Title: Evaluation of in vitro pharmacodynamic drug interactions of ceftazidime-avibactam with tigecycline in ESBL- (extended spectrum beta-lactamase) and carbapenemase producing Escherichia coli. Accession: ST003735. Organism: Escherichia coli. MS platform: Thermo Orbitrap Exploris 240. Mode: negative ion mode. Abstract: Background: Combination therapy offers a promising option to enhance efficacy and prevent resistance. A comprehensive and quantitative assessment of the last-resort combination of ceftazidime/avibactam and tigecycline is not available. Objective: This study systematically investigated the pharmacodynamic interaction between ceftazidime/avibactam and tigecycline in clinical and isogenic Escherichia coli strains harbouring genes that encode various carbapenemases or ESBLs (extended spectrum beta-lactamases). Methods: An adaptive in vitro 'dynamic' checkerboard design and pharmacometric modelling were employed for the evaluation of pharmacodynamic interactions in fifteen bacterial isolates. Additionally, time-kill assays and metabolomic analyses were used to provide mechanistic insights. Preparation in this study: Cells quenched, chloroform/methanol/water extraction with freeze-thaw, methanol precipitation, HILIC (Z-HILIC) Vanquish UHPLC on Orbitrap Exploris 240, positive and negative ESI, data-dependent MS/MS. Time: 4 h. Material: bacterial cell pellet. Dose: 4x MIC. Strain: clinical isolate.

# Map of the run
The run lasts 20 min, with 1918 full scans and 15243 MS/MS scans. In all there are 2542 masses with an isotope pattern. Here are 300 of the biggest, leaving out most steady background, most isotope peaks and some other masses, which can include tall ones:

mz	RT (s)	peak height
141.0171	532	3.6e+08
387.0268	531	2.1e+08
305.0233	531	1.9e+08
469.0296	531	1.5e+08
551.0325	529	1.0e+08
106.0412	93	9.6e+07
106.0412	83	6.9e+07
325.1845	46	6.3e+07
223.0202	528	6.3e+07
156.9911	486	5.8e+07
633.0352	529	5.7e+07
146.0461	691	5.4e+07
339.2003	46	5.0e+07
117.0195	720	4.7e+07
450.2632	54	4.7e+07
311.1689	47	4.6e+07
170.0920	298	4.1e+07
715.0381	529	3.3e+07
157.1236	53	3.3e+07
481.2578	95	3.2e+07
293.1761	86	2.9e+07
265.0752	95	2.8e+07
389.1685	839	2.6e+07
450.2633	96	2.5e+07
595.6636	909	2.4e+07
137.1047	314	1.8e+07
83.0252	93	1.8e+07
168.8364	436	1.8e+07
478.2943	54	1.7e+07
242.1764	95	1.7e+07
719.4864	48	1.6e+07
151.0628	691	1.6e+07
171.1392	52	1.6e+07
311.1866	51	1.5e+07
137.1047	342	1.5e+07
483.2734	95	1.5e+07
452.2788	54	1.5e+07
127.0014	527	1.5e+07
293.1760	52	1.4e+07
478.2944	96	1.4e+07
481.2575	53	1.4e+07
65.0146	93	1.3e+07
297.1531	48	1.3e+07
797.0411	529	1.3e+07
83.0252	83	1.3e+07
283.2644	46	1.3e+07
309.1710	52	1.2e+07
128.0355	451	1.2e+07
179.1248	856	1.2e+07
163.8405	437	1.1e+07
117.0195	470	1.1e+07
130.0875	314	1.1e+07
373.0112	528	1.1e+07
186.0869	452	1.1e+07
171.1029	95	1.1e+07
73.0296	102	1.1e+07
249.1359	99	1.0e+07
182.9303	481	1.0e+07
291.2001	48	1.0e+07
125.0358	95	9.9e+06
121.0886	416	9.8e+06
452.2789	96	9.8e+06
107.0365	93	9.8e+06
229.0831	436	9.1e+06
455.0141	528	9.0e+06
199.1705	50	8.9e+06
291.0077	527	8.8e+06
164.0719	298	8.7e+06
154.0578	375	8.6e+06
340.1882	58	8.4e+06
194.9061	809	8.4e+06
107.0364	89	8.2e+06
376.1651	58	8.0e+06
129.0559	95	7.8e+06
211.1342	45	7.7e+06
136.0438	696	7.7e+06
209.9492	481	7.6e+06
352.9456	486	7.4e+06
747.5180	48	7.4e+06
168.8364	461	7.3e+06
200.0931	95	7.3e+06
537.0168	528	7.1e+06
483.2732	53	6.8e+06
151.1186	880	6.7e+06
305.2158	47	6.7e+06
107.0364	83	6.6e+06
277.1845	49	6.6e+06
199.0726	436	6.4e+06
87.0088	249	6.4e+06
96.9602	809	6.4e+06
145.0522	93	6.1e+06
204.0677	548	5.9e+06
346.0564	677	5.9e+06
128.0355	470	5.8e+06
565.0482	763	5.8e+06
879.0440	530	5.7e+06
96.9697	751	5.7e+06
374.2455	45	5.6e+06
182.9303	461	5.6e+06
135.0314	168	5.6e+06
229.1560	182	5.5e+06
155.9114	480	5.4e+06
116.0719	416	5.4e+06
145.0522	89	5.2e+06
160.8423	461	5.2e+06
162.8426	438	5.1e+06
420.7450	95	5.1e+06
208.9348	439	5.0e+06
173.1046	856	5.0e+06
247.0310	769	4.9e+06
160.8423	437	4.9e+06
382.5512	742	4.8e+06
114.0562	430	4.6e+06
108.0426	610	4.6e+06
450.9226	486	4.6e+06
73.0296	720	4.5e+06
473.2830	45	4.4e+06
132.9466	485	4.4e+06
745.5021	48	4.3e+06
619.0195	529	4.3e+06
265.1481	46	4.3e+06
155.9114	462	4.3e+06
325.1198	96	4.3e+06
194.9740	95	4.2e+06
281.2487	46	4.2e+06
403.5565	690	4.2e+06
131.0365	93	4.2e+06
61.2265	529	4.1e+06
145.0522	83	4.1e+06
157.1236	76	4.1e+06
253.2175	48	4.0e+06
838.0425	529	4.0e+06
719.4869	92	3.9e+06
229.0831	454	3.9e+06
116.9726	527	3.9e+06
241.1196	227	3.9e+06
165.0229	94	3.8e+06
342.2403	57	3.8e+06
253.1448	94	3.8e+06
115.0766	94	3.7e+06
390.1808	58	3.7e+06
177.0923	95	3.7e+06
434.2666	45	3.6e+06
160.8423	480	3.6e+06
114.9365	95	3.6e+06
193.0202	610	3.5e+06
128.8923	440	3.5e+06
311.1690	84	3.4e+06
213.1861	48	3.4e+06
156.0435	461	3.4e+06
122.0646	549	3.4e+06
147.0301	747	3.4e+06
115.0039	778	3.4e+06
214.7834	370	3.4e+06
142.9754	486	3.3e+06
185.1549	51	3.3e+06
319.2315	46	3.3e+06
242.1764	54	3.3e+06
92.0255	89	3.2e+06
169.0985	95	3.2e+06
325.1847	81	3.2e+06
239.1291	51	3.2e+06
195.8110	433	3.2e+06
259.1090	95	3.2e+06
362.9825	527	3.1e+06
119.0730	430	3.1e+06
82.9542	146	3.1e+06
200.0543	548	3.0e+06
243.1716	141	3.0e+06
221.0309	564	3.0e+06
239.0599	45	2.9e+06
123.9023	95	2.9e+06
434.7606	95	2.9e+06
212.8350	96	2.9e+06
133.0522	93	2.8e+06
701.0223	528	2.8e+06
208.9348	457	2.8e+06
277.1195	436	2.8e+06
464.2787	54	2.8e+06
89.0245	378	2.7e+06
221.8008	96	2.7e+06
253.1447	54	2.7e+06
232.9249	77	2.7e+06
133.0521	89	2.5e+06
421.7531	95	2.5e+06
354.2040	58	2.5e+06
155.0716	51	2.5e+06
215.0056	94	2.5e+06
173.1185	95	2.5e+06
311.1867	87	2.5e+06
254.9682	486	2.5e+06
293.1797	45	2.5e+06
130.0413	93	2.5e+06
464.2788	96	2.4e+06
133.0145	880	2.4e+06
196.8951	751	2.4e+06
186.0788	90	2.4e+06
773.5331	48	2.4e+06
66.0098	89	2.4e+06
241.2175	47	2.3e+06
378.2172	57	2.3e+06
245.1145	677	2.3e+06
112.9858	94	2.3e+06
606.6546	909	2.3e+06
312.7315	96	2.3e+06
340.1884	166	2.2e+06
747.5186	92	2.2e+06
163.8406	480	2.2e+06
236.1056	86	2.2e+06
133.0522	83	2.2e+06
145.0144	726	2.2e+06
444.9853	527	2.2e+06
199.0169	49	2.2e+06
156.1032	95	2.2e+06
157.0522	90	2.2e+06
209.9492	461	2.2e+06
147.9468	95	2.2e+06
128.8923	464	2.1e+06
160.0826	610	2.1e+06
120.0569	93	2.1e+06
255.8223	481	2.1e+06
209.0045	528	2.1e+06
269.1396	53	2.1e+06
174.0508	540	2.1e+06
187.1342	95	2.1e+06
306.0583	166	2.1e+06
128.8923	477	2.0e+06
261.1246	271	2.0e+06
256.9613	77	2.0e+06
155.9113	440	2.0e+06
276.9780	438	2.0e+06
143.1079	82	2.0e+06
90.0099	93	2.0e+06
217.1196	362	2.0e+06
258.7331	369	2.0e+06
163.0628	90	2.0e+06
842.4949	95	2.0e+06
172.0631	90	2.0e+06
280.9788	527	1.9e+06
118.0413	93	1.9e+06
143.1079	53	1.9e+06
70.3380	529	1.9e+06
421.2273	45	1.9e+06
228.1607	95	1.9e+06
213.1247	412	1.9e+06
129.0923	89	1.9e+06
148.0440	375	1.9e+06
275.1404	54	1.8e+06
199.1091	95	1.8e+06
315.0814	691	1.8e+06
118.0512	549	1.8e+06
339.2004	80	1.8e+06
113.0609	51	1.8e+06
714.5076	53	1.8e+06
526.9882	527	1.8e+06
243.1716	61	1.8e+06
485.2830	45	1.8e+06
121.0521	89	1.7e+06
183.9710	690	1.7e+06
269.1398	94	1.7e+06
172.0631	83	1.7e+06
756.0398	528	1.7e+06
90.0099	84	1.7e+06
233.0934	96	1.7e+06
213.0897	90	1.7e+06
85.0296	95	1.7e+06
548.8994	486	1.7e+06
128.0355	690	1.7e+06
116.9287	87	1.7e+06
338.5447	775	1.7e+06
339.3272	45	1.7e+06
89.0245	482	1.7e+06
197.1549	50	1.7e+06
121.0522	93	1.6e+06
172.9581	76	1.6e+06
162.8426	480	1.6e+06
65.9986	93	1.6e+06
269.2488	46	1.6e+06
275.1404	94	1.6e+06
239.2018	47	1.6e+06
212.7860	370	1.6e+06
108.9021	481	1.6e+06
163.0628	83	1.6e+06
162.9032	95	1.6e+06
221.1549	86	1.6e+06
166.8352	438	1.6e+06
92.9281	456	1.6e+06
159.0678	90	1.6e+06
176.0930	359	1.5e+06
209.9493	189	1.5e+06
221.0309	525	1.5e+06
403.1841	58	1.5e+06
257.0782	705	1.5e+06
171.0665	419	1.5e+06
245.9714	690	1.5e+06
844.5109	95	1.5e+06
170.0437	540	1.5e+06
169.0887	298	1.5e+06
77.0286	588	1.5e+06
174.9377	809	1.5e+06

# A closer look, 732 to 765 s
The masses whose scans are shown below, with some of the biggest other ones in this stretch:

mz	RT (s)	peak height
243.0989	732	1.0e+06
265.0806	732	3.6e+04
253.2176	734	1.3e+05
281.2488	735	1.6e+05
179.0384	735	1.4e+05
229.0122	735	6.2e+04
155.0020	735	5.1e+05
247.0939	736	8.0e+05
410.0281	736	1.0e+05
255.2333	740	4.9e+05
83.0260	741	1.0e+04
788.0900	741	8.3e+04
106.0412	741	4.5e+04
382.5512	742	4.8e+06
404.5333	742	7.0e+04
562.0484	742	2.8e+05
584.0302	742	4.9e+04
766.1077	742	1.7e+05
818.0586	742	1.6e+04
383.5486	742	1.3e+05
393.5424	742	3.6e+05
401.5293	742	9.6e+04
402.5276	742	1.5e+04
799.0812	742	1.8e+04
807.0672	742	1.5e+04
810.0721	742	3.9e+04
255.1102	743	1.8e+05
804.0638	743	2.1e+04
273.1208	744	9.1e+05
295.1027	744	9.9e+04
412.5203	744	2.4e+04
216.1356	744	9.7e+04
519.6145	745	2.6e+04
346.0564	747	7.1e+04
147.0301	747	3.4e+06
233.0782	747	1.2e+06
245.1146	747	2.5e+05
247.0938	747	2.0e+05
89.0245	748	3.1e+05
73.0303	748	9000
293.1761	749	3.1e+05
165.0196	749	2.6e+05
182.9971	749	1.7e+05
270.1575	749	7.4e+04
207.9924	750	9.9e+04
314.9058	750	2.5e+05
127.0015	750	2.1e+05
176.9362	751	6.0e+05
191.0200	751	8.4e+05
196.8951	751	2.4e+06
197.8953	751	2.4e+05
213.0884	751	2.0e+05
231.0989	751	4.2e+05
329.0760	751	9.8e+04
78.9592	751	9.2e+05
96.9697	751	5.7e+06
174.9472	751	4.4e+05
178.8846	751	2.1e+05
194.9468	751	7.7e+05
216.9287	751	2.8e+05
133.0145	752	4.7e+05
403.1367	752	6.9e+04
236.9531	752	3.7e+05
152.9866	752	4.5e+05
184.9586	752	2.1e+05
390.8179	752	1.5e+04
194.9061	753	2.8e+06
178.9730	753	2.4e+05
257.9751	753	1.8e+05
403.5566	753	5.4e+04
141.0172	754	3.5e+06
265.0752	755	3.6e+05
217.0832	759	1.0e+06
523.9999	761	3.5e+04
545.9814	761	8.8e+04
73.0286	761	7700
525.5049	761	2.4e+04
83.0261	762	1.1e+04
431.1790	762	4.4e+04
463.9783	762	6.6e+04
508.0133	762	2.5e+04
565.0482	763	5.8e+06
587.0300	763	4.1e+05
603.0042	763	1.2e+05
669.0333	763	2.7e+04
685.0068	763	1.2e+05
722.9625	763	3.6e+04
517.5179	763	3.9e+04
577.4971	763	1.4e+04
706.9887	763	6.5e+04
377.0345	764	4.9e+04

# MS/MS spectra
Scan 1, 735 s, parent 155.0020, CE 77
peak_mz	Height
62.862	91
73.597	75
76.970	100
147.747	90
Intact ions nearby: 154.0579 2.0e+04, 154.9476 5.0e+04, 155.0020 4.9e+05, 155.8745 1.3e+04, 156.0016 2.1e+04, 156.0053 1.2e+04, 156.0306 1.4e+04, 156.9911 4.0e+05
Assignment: Tentative composition C3H7O5S-. This scan alone may not settle the call.

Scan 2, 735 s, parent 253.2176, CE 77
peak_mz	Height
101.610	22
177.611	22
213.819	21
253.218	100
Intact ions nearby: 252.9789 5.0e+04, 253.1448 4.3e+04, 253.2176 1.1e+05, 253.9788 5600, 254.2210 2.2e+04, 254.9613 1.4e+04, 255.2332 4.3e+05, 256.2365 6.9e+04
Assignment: The ion is C16H29O2-. This scan alone may not settle the call.

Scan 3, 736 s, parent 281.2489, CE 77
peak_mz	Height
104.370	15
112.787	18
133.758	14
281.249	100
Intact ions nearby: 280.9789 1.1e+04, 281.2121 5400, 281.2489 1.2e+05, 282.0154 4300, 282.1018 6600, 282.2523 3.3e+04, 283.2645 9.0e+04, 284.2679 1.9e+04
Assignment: The ion is C18H33O2-. This scan alone may not settle the call.

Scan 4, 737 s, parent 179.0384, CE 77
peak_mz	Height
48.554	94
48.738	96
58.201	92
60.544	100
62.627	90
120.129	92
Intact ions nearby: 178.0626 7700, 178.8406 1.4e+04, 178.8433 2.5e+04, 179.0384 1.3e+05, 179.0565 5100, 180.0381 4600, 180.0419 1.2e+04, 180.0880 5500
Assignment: Reads as inorganic or metal-containing ion. This scan alone may not settle the call.

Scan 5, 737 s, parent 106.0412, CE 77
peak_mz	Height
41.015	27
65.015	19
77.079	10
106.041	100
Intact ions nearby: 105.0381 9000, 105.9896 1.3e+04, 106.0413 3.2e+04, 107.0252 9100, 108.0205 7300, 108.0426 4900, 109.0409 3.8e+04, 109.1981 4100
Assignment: Ion C5H4N3-, likely [M-H]- of C5H5N3; structure open.
Peak formulas, by exact mass: 65.015 = C3HN2- (C2H3N lost); 106.041 = precursor

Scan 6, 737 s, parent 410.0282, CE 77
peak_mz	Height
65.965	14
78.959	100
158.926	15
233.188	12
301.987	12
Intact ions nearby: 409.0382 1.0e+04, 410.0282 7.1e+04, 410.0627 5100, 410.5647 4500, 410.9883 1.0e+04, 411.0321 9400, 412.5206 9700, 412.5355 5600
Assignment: [M-H]- of C10H15N5O9P2; probably 2'-deoxyadenosine 5'-diphosphate, Nc1ncnc2c1ncn2C1CC(O)C(COP(=O)(O)OP(=O)(O)O)O1 or a near isomer.
Ranked candidates for C10H15N5O9P2 [M-H]-: 2'-deoxyadenosine 5'-diphosphate, Nc1ncnc2c1ncn2C1CC(O)C(COP(=O)(O)OP(=O)(O)O)O1: 0.48; Nc1ncnc2c1ncn2C1CC(OP(=O)(O)OP(=O)(O)O)C(CO)O1: 0.08; Nc1ncnc2c1ncn2C1OC(COP(=O)(O)OP(=O)(O)O)CC1O: 0.05; CC1OC(n2cnc3c(N)ncnc32)C(O)C1OP(=O)(O)OP(=O)(O)O: 0.03; none of these: 0.36
Peak formulas, by exact mass: 78.959 = O3P-; 301.987 = C9H8N2O6P2-•

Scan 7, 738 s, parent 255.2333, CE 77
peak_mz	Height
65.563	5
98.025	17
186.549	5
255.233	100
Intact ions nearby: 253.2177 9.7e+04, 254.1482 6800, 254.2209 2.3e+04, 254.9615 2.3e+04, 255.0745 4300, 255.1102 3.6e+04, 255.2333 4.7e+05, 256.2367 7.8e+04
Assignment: The ion is C16H31O2-. This scan alone may not settle the call.

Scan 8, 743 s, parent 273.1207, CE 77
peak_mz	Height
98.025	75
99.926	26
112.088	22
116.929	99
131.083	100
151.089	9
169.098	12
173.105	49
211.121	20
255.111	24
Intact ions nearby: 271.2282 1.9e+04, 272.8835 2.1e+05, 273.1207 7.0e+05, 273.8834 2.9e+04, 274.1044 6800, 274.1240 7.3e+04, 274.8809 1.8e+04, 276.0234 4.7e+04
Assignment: Ion C10H17N4O5-, likely [M-H]- of C10H18N4O5; structure open. Class: Carboxylic acids and derivatives.
Ranked candidates for C10H18N4O5 [M-H]-: 5-carbamimidamido-2-(3-carboxypropanoylamino)pentanoic acid, NC(N)=NCCCC(NC(=O)CCC(=O)O)C(=O)O: 0.37; none of these: 0.63
Peak formulas, by exact mass: 98.025 = C4H4NO2-; 112.088 = C5H10N3-; 131.083 = C5H11N2O2-; 151.089 = C8H11N2O-; 169.098 = C8H13N2O2-; 173.105 = C6H13N4O2-; 211.121 = C9H15N4O2- (CH2O3 lost); 255.111 = C10H15N4O4- (H2O lost)

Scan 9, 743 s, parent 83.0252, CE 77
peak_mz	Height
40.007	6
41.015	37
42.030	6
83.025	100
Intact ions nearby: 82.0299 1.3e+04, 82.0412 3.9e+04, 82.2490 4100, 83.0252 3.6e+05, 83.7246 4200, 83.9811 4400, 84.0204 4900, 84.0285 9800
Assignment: The ion is C3H3N2O-.

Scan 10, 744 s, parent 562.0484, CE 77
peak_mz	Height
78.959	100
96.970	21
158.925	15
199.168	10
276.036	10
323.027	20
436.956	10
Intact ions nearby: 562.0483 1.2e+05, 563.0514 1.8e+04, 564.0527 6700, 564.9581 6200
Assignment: Ion C15H22N3O16P2-, likely [M-H]- of C15H23N3O16P2; structure open. Class: Pyrimidine nucleotides.
Ranked candidates for C15H23N3O16P2 [M-H]-: UDP-4-deoxy-4-formamido-arabinopyranose, O=CNC1COC(OP(=O)(O)OP(=O)(O)OCC2OC(n3ccc(=O)[nH]c3=O)C(O)C2O)C(O)C1O: 0.15; none of these: 0.85
Peak formulas, by exact mass: 78.959 = O3P-; 96.970 = H2O4P-; 323.027 = C10H11O12-

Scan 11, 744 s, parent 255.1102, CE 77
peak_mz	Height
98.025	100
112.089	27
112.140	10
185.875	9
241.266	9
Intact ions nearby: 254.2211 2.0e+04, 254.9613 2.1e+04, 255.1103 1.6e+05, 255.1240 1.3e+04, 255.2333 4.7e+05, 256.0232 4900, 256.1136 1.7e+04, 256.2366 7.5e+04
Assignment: Elutes with scan 8, and the two masses fit one molecule, C10H18N4O5, as [M-H]- there and [M-H-H2O]- here. That would make the ion C10H15N4O4-.
Peak formulas, by exact mass: 98.025 = C4H4NO2-; 112.089 = C5H10N3-

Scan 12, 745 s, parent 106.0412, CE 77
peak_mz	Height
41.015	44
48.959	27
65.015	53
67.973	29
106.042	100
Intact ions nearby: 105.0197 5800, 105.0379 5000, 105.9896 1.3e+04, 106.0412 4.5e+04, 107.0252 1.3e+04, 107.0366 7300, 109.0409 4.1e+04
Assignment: Ion C5H4N3-, likely [M-H]- of C5H5N3; structure open.
Peak formulas, by exact mass: 65.015 = C3HN2- (C2H3N lost); 106.042 = precursor

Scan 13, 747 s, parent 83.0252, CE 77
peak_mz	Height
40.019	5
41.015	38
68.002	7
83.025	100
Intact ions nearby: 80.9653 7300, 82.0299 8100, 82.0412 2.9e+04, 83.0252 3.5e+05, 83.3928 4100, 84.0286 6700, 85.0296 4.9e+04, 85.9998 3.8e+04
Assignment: Ion C3H3N2O-, likely [M-H]- of C3H4N2O; structure open.
Ranked candidates for C3H4N2O [M-H]-: N-cyanoacetamide, CC(=O)NC#N: 0.43; none of these: 0.57
Peak formulas, by exact mass: 40.019 = C2H2N- (HNCO lost); 68.002 = C2N2O-•; 83.025 = precursor

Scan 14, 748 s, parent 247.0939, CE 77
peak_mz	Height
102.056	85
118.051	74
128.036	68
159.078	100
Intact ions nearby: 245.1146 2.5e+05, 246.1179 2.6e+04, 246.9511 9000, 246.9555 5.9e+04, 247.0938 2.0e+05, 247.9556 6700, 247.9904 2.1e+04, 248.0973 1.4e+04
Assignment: The ion is C9H15N2O6-. Class: Carboxylic acids and derivatives.
Peak formulas, by exact mass: 102.056 = C4H8NO2-; 118.051 = C4H8NO3-; 128.036 = C5H6NO3-; 159.078 = C6H11N2O3- (C3H4O3 lost)

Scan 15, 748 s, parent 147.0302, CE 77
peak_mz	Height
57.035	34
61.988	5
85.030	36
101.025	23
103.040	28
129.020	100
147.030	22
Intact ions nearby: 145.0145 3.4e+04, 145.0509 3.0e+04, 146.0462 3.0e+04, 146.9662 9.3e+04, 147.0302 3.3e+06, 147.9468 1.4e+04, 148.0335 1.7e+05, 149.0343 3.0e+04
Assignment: C5H8O5, seen as [M-H]-. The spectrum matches 2-Hydroxyglutaric acid, O=C(O)CCC(O)C(=O)O (MSI level 2). The spectrum does not separate it from 3-Hydroxyglutaric acid (O=C(O)CC(O)CC(=O)O). Belongs to Organic acids and derivatives > Hydroxy acids and derivatives.
Peak formulas, by exact mass: 57.035 = C3H5O- (C2H2O4 lost); 85.030 = C4H5O2- (CH2O3 lost); 101.025 = C4H5O3- (CH2O2 lost); 103.040 = C4H7O3- (CO2 lost); 129.020 = C5H5O4- (H2O lost); 147.030 = precursor

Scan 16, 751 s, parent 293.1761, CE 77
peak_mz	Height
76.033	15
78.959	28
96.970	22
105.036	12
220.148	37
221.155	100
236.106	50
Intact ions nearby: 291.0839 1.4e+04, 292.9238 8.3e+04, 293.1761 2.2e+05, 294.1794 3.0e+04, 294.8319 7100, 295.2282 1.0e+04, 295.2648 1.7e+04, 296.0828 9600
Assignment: Ion C17H25O4-, likely [M-H]- of C17H26O4; structure open.
Ranked candidates for C17H26O4 [M-H]-: CC(C)(C)C1=CC(O)(CCC(=O)O)C=C(C(C)(C)C)C1=O: 0.28; ethyl 2,5-ditert-butyl-3,4-dihydroxybenzoate, CCOC(=O)c1cc(C(C)(C)C)c(O)c(O)c1C(C)(C)C: 0.04; CCOC(=O)C1=CC(O)(C(C)(C)C)C(=O)C(C(C)(C)C)=C1: 0.03; none of these: 0.65
Peak formulas, by exact mass: 220.148 = C14H20O2-•; 221.155 = C14H21O2- (C3H4O2 lost); 236.106 = C13H16O4-•

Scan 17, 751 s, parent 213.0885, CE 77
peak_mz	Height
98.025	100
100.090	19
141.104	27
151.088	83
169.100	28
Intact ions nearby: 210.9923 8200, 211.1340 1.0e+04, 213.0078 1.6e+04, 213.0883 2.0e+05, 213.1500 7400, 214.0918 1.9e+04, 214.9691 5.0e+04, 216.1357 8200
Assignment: Ion C9H13N2O4-, likely [M-H]- of C9H14N2O4; structure open. Class: Carboxylic acids and derivatives.
Ranked candidates for C9H14N2O4 [M-H]-: 5-amino-2-(2,5-dioxopyrrolidin-1-yl)pentanoic acid, NCCCC(C(=O)O)N1C(=O)CCC1=O: 0.29; 4-oxo-4-[(2-oxopiperidin-3-yl)amino]butanoic acid, O=C(O)CCC(=O)NC1CCCNC1=O: 0.16; 5-amino-2-[[(E)-4-oxobut-2-enoyl]amino]pentanoic acid, NCCCC(NC(=O)C=CC=O)C(=O)O: 0.05; none of these: 0.50
Peak formulas, by exact mass: 98.025 = C4H4NO2-; 141.104 = C7H13N2O- (C2O3 lost); 151.088 = C8H11N2O- (CH2O3 lost)

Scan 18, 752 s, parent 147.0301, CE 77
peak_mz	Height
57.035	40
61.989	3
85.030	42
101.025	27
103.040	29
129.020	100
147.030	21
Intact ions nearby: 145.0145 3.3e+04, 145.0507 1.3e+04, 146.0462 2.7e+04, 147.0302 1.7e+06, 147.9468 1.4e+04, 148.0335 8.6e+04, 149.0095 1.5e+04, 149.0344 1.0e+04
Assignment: Putatively 2-Hydroxyglutaric acid (C5H8O5, [M-H]-): O=C(O)CCC(O)C(=O)O The isomer 3-Hydroxyglutaric acid (O=C(O)CC(O)CC(=O)O) fits about as well. Class: Organic acids and derivatives / Hydroxy acids and derivatives.
Peak formulas, by exact mass: 57.035 = C3H5O- (C2H2O4 lost); 85.030 = C4H5O2- (CH2O3 lost); 101.025 = C4H5O3- (CH2O2 lost); 103.040 = C4H7O3- (CO2 lost); 129.020 = C5H5O4- (H2O lost); 147.030 = precursor

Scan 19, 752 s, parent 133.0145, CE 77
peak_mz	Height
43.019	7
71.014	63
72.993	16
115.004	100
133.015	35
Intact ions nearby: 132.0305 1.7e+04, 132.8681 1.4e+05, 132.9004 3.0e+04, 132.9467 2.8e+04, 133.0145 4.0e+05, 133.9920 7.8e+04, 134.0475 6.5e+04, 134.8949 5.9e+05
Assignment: The ion is C4H5O5-. Class: Hydroxy acids and derivatives.
Peak formulas, by exact mass: 43.019 = C2H3O- (C2H2O4 lost); 71.014 = C3H3O2- (CH2O3 lost); 72.993 = C2HO3- (C2H4O2 lost); 115.004 = C4H3O4- (H2O lost); 133.015 = precursor

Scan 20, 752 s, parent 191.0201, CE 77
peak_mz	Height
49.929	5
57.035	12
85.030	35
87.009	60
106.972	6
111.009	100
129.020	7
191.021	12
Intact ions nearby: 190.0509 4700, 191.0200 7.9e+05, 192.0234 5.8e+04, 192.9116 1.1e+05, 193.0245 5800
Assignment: [M-H]- of Citric acid (C6H8O7); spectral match. O=C(O)CC(O)(CC(=O)O)C(=O)O No standard was run, so an isomer is possible. Compound class: Organic acids and derivatives > Carboxylic acids and derivatives.
Peak formulas, by exact mass: 57.035 = C3H5O-; 85.030 = C4H5O2-; 87.009 = C3H3O3-; 111.009 = C5H3O3- (CH4O4 lost); 129.020 = C5H5O4- (CH2O3 lost); 191.021 = precursor

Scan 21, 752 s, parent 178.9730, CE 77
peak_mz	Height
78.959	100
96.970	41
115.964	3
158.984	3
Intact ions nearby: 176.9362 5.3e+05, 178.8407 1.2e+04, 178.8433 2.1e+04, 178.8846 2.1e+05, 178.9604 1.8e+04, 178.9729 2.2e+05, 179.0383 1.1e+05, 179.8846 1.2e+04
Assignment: Reads as inorganic or metal-containing ion. The spectrum may be mixed.

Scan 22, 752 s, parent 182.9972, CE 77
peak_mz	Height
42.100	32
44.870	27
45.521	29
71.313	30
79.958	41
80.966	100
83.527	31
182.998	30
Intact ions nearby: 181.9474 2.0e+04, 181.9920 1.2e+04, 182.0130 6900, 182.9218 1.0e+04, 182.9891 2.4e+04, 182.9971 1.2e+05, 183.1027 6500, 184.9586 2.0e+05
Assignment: The ion is C4H7O6S-. This scan alone may not settle the call.

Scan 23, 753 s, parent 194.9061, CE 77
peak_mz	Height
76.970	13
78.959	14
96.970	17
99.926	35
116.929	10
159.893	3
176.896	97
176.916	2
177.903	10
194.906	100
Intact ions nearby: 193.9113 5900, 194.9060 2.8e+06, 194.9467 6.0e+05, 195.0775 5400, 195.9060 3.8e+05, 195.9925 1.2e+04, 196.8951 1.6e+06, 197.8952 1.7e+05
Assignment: Reads as inorganic or metal-containing ion.

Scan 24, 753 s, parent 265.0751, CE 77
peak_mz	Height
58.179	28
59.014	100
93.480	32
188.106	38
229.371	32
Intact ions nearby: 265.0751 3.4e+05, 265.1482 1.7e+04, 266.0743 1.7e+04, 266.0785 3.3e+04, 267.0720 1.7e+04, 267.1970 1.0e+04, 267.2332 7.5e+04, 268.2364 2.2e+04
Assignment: Ion C10H17O6S-, likely [M-H]- of C10H18O6S; structure open. This scan alone may not settle the call.
Peak formulas, by exact mass: 59.014 = C2H3O2-

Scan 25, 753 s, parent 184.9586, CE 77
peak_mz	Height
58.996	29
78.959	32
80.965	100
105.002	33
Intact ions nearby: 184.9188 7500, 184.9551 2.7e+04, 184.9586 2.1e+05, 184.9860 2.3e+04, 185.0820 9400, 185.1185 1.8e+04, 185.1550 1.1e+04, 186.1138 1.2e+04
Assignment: The ion is C3H5O5S2-.
Peak formulas, by exact mass: 58.996 = C2H3S-; 80.965 = HO3S-; 105.002 = C3H5O2S- (SO3 lost)

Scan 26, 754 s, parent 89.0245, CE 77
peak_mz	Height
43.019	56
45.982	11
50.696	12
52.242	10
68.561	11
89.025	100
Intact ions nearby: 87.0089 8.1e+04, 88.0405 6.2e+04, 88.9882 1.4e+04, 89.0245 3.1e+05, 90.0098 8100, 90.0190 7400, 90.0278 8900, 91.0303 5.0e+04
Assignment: The ion is C3H5O3-. This scan alone may not settle the call.
Peak formulas, by exact mass: 43.019 = C2H3O- (CH2O2 lost); 89.025 = precursor

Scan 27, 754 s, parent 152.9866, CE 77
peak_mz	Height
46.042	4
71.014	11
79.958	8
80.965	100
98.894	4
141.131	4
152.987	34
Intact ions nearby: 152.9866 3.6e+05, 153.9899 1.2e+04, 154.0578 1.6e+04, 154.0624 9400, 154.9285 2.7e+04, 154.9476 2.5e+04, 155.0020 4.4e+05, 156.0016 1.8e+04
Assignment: [M-H]- of C3H6O5S; best candidate, uncertain: 3-Sulfopropanoic acid, O=C(O)CCS(=O)(=O)O. Class: Organic sulfonic acids and derivatives.
Ranked candidates for C3H6O5S [M-H]-: 3-Sulfopropanoic acid, O=C(O)CCS(=O)(=O)O: 0.58; 3-hydroxy-2-oxopropane-1-sulfonic acid, O=C(CO)CS(=O)(=O)O: 0.05; none of these: 0.37
Peak formulas, by exact mass: 71.014 = C3H3O2- (H2O3S lost); 80.965 = HO3S- (C3H4O2 lost); 152.987 = precursor

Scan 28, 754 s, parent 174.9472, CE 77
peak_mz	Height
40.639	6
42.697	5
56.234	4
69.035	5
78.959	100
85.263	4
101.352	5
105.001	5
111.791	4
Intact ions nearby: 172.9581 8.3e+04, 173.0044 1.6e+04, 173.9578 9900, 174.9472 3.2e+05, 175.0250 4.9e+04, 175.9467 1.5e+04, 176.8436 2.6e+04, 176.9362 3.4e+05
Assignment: Tentative composition CH4O6PS-. This scan alone may not settle the call.
Peak formulas, by exact mass: 78.959 = O3P- (CH4O3S lost)

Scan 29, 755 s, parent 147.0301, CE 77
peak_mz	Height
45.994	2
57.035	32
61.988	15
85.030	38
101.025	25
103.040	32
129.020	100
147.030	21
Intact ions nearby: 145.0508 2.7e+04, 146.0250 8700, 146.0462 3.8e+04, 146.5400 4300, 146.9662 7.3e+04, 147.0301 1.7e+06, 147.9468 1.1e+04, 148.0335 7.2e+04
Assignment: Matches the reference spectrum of 2-Hydroxyglutaric acid. Formula C5H8O5, ion [M-H]-, structure O=C(O)CCC(O)C(=O)O. Could also be 3-Hydroxyglutaric acid (O=C(O)CC(O)CC(=O)O). Belongs to Organic acids and derivatives / Hydroxy acids and derivatives.
Peak formulas, by exact mass: 57.035 = C3H5O- (C2H2O4 lost); 85.030 = C4H5O2- (CH2O3 lost); 101.025 = C4H5O3- (CH2O2 lost); 103.040 = C4H7O3- (CO2 lost); 129.020 = C5H5O4- (H2O lost); 147.030 = precursor

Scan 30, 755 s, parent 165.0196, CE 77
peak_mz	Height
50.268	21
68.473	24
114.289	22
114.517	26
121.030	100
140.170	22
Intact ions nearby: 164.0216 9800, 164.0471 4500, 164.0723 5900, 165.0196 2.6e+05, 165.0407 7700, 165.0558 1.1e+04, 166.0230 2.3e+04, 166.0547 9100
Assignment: The ion is C8H5O4-. This scan alone may not settle the call. Some main peaks are unassigned, so the spectrum may be mixed.

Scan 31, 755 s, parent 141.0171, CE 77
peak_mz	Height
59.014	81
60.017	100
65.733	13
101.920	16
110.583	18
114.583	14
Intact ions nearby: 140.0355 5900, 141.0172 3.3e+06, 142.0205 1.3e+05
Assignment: Tentative composition C4H6NaO4-. Another ion of the same compound would help confirm this. Some main peaks are unassigned, so the spectrum may be mixed.

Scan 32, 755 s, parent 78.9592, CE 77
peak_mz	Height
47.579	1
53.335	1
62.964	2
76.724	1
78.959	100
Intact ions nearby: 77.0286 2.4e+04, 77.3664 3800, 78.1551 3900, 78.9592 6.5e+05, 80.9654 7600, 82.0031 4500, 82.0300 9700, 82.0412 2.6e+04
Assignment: Tentative composition CClO2-. This scan alone may not settle the call.

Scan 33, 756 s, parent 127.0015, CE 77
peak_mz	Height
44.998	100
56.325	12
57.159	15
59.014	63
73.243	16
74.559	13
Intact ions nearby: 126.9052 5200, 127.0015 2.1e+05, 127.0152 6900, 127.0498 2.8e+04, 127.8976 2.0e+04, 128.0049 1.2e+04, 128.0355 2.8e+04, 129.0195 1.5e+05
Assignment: Likely salt cluster ion: C3H4O4Na-.

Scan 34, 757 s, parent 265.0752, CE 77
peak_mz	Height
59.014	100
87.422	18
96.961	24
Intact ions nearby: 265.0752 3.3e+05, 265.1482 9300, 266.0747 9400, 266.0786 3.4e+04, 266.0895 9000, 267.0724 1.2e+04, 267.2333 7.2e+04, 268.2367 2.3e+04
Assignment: Tentative composition C10H17O6S-. This scan alone may not settle the call.
Peak formulas, by exact mass: 59.014 = C2H3O2-; 96.961 = HO4S-

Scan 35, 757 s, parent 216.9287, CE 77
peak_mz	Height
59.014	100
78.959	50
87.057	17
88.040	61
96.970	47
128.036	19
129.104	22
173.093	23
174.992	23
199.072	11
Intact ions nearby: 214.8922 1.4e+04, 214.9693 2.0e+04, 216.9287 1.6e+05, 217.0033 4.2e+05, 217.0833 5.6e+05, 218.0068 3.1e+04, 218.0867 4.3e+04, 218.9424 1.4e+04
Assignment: No formula scored well. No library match. The spectrum may be mixed.

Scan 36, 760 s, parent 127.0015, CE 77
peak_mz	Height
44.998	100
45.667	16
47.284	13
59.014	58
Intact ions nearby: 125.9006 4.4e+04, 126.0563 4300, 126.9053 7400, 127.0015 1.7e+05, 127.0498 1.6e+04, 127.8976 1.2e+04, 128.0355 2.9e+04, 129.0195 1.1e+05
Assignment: Likely salt cluster ion: C3H4O4Na-.

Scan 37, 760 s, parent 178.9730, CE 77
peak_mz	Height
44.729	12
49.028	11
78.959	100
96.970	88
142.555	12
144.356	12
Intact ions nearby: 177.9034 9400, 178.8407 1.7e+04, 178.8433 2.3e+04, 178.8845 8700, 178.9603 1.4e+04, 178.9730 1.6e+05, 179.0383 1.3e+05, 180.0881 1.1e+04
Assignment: Tentative composition C2H5NaO6P-. Another ion of the same compound would help confirm this. The spectrum may be mixed.
Peak formulas, by exact mass: 78.959 = O3P-; 96.970 = H2O4P- (C2H3NaO2 lost)

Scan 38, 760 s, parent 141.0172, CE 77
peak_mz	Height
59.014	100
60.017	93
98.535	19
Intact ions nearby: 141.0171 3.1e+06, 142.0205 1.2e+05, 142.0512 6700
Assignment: Tentative composition C4H6NaO4-. Another ion of the same compound would help confirm this. Some main peaks are unassigned, so the spectrum may be mixed.

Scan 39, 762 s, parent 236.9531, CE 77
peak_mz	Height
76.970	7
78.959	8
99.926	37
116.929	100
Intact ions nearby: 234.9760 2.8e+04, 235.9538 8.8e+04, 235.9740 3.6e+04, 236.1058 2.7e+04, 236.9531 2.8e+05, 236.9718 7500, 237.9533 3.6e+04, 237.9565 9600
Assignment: Reads as inorganic or metal-containing ion. This scan alone may not settle the call.

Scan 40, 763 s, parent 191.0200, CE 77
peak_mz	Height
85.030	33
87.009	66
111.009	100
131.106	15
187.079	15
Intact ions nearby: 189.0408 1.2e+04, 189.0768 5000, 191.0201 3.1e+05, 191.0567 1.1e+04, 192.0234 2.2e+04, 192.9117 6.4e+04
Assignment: [M-H]- of C6H8O7; probably Citric acid, O=C(O)CC(O)(CC(=O)O)C(=O)O or a near isomer.
Ranked candidates for C6H8O7 [M-H]-: Citric acid, O=C(O)CC(O)(CC(=O)O)C(=O)O: 0.48; 2-(dioxiran-3-ylmethyl)-2-hydroxybutanedioic acid, O=C(O)CC(O)(CC1OO1)C(=O)O: 0.11; Glucaro-1,4-lactone, O=C1OC(C(O)C(=O)O)C(O)C1O: 0.04; none of these: 0.37
Peak formulas, by exact mass: 85.030 = C4H5O2-; 87.009 = C3H3O3-; 111.009 = C5H3O3- (CH4O4 lost)

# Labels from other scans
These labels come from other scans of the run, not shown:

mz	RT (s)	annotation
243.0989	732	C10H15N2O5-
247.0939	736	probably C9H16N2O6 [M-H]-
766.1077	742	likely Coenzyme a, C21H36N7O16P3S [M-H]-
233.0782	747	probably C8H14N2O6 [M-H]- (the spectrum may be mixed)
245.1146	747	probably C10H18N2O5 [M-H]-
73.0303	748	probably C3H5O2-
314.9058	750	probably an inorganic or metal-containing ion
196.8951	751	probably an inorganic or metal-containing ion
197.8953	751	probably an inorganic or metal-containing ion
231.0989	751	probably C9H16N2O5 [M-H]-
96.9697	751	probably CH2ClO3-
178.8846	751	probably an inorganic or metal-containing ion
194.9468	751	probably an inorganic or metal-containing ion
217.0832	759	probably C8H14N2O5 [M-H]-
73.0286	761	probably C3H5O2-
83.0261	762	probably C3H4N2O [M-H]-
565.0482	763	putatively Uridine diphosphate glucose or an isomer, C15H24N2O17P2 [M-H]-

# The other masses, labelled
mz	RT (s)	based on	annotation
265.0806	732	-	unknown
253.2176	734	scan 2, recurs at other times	probably C16H29O2- (perhaps background, or a peak's tail)
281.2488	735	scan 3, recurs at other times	probably C18H33O2- (perhaps background, or a peak's tail)
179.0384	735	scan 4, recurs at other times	probably an inorganic or metal-containing ion (perhaps background, or a peak's tail)
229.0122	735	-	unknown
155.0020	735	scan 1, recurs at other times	tentatively C3H7O5S- (perhaps background, or a peak's tail)
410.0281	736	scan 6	likely 2'-deoxyadenosine 5'-diphosphate or an isomer, C10H15N5O9P2 [M-H]-
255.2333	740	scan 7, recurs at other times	probably C16H31O2- (perhaps background, or a peak's tail)
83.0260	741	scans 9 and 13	probably C3H4N2O [M-H]-
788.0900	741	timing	probably [M+Na-2H]- of the molecule that gives 766.1077 (likely Coenzyme a)
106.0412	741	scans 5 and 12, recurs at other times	probably C5H5N3 [M-H]- (perhaps background, or a peak's tail)
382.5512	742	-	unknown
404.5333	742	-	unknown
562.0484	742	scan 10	probably C15H23N3O16P2 [M-H]-
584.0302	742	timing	probably [M+Na-2H]- of the molecule that gives 562.0484 (C15H23N3O16P2)
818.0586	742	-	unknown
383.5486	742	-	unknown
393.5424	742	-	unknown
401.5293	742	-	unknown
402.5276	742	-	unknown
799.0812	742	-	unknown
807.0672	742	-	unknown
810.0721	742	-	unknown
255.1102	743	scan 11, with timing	probably [M-H-H2O]- of the molecule that gives 273.1208 (C10H18N4O5)
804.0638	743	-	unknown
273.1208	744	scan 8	probably C10H18N4O5 [M-H]-
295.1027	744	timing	probably [M+Na-2H]- of the molecule that gives 273.1208 (C10H18N4O5)
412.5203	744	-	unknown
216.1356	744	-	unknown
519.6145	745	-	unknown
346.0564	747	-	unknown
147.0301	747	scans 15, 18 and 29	putatively 2-Hydroxyglutaric acid or an isomer, C5H8O5 [M-H]-
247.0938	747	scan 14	C9H15N2O6-
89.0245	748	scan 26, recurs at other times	probably C3H5O3- (perhaps background, or a peak's tail)
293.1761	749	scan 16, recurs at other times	probably C17H26O4 [M-H]- (perhaps background, or a peak's tail)
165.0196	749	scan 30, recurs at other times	probably C8H5O4- (the spectrum may be mixed) (perhaps background, or a peak's tail)
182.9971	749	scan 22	probably C4H7O6S-
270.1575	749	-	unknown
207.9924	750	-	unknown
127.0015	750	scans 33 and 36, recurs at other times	probably a salt cluster ion (perhaps background, or a peak's tail)
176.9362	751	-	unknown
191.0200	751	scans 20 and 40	putatively Citric acid, C6H8O7 [M-H]-
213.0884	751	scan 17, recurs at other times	probably C9H14N2O4 [M-H]- (perhaps background, or a peak's tail)
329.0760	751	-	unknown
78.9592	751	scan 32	tentatively CClO2-
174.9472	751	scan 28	tentatively CH4O6PS-
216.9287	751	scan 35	unknown
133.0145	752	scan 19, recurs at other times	C4H5O5- (perhaps background, or a peak's tail)
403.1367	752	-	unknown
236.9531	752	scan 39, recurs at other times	probably an inorganic or metal-containing ion (perhaps background, or a peak's tail)
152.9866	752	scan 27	tentatively 3-Sulfopropanoic acid, C3H6O5S [M-H]-
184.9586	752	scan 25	C3H5O5S2-
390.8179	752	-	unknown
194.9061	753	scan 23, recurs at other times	probably an inorganic or metal-containing ion (perhaps background, or a peak's tail)
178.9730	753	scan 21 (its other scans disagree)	probably an inorganic or metal-containing ion
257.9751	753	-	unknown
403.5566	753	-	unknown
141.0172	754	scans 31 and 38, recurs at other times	tentatively C4H6NaO4- (the spectrum may be mixed) (perhaps background, or a peak's tail)
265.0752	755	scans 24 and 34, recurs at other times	probably C10H18O6S [M-H]- (perhaps background, or a peak's tail)
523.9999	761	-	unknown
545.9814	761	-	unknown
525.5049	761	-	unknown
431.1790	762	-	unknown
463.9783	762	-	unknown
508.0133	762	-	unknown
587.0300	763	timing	probably [M+Na-2H]- of the molecule that gives 565.0482 (putatively Uridine diphosphate glucose or an isomer)
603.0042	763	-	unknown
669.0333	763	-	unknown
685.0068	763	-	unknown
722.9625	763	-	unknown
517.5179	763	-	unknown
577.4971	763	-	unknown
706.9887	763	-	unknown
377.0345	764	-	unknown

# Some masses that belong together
- At 742 s, 2 masses probably come from one molecule, likely Coenzyme a (C21H36N7O16P3S): 766.1077 [M-H]- and 788.0900 [M+Na-2H]-.
- At 742 s, 2 masses probably come from one molecule, C15H23N3O16P2: 562.0484 [M-H]- and 584.0302 [M+Na-2H]-.
- At 744 s, 3 masses probably come from one molecule, C10H18N4O5: 273.1208 [M-H]-, 295.1027 [M+Na-2H]- and 255.1102 [M-H-H2O]-.
- At 763 s, 2 masses probably come from one molecule, putatively Uridine diphosphate glucose or an isomer (C15H24N2O17P2): 565.0482 [M-H]- and 587.0300 [M+Na-2H]-.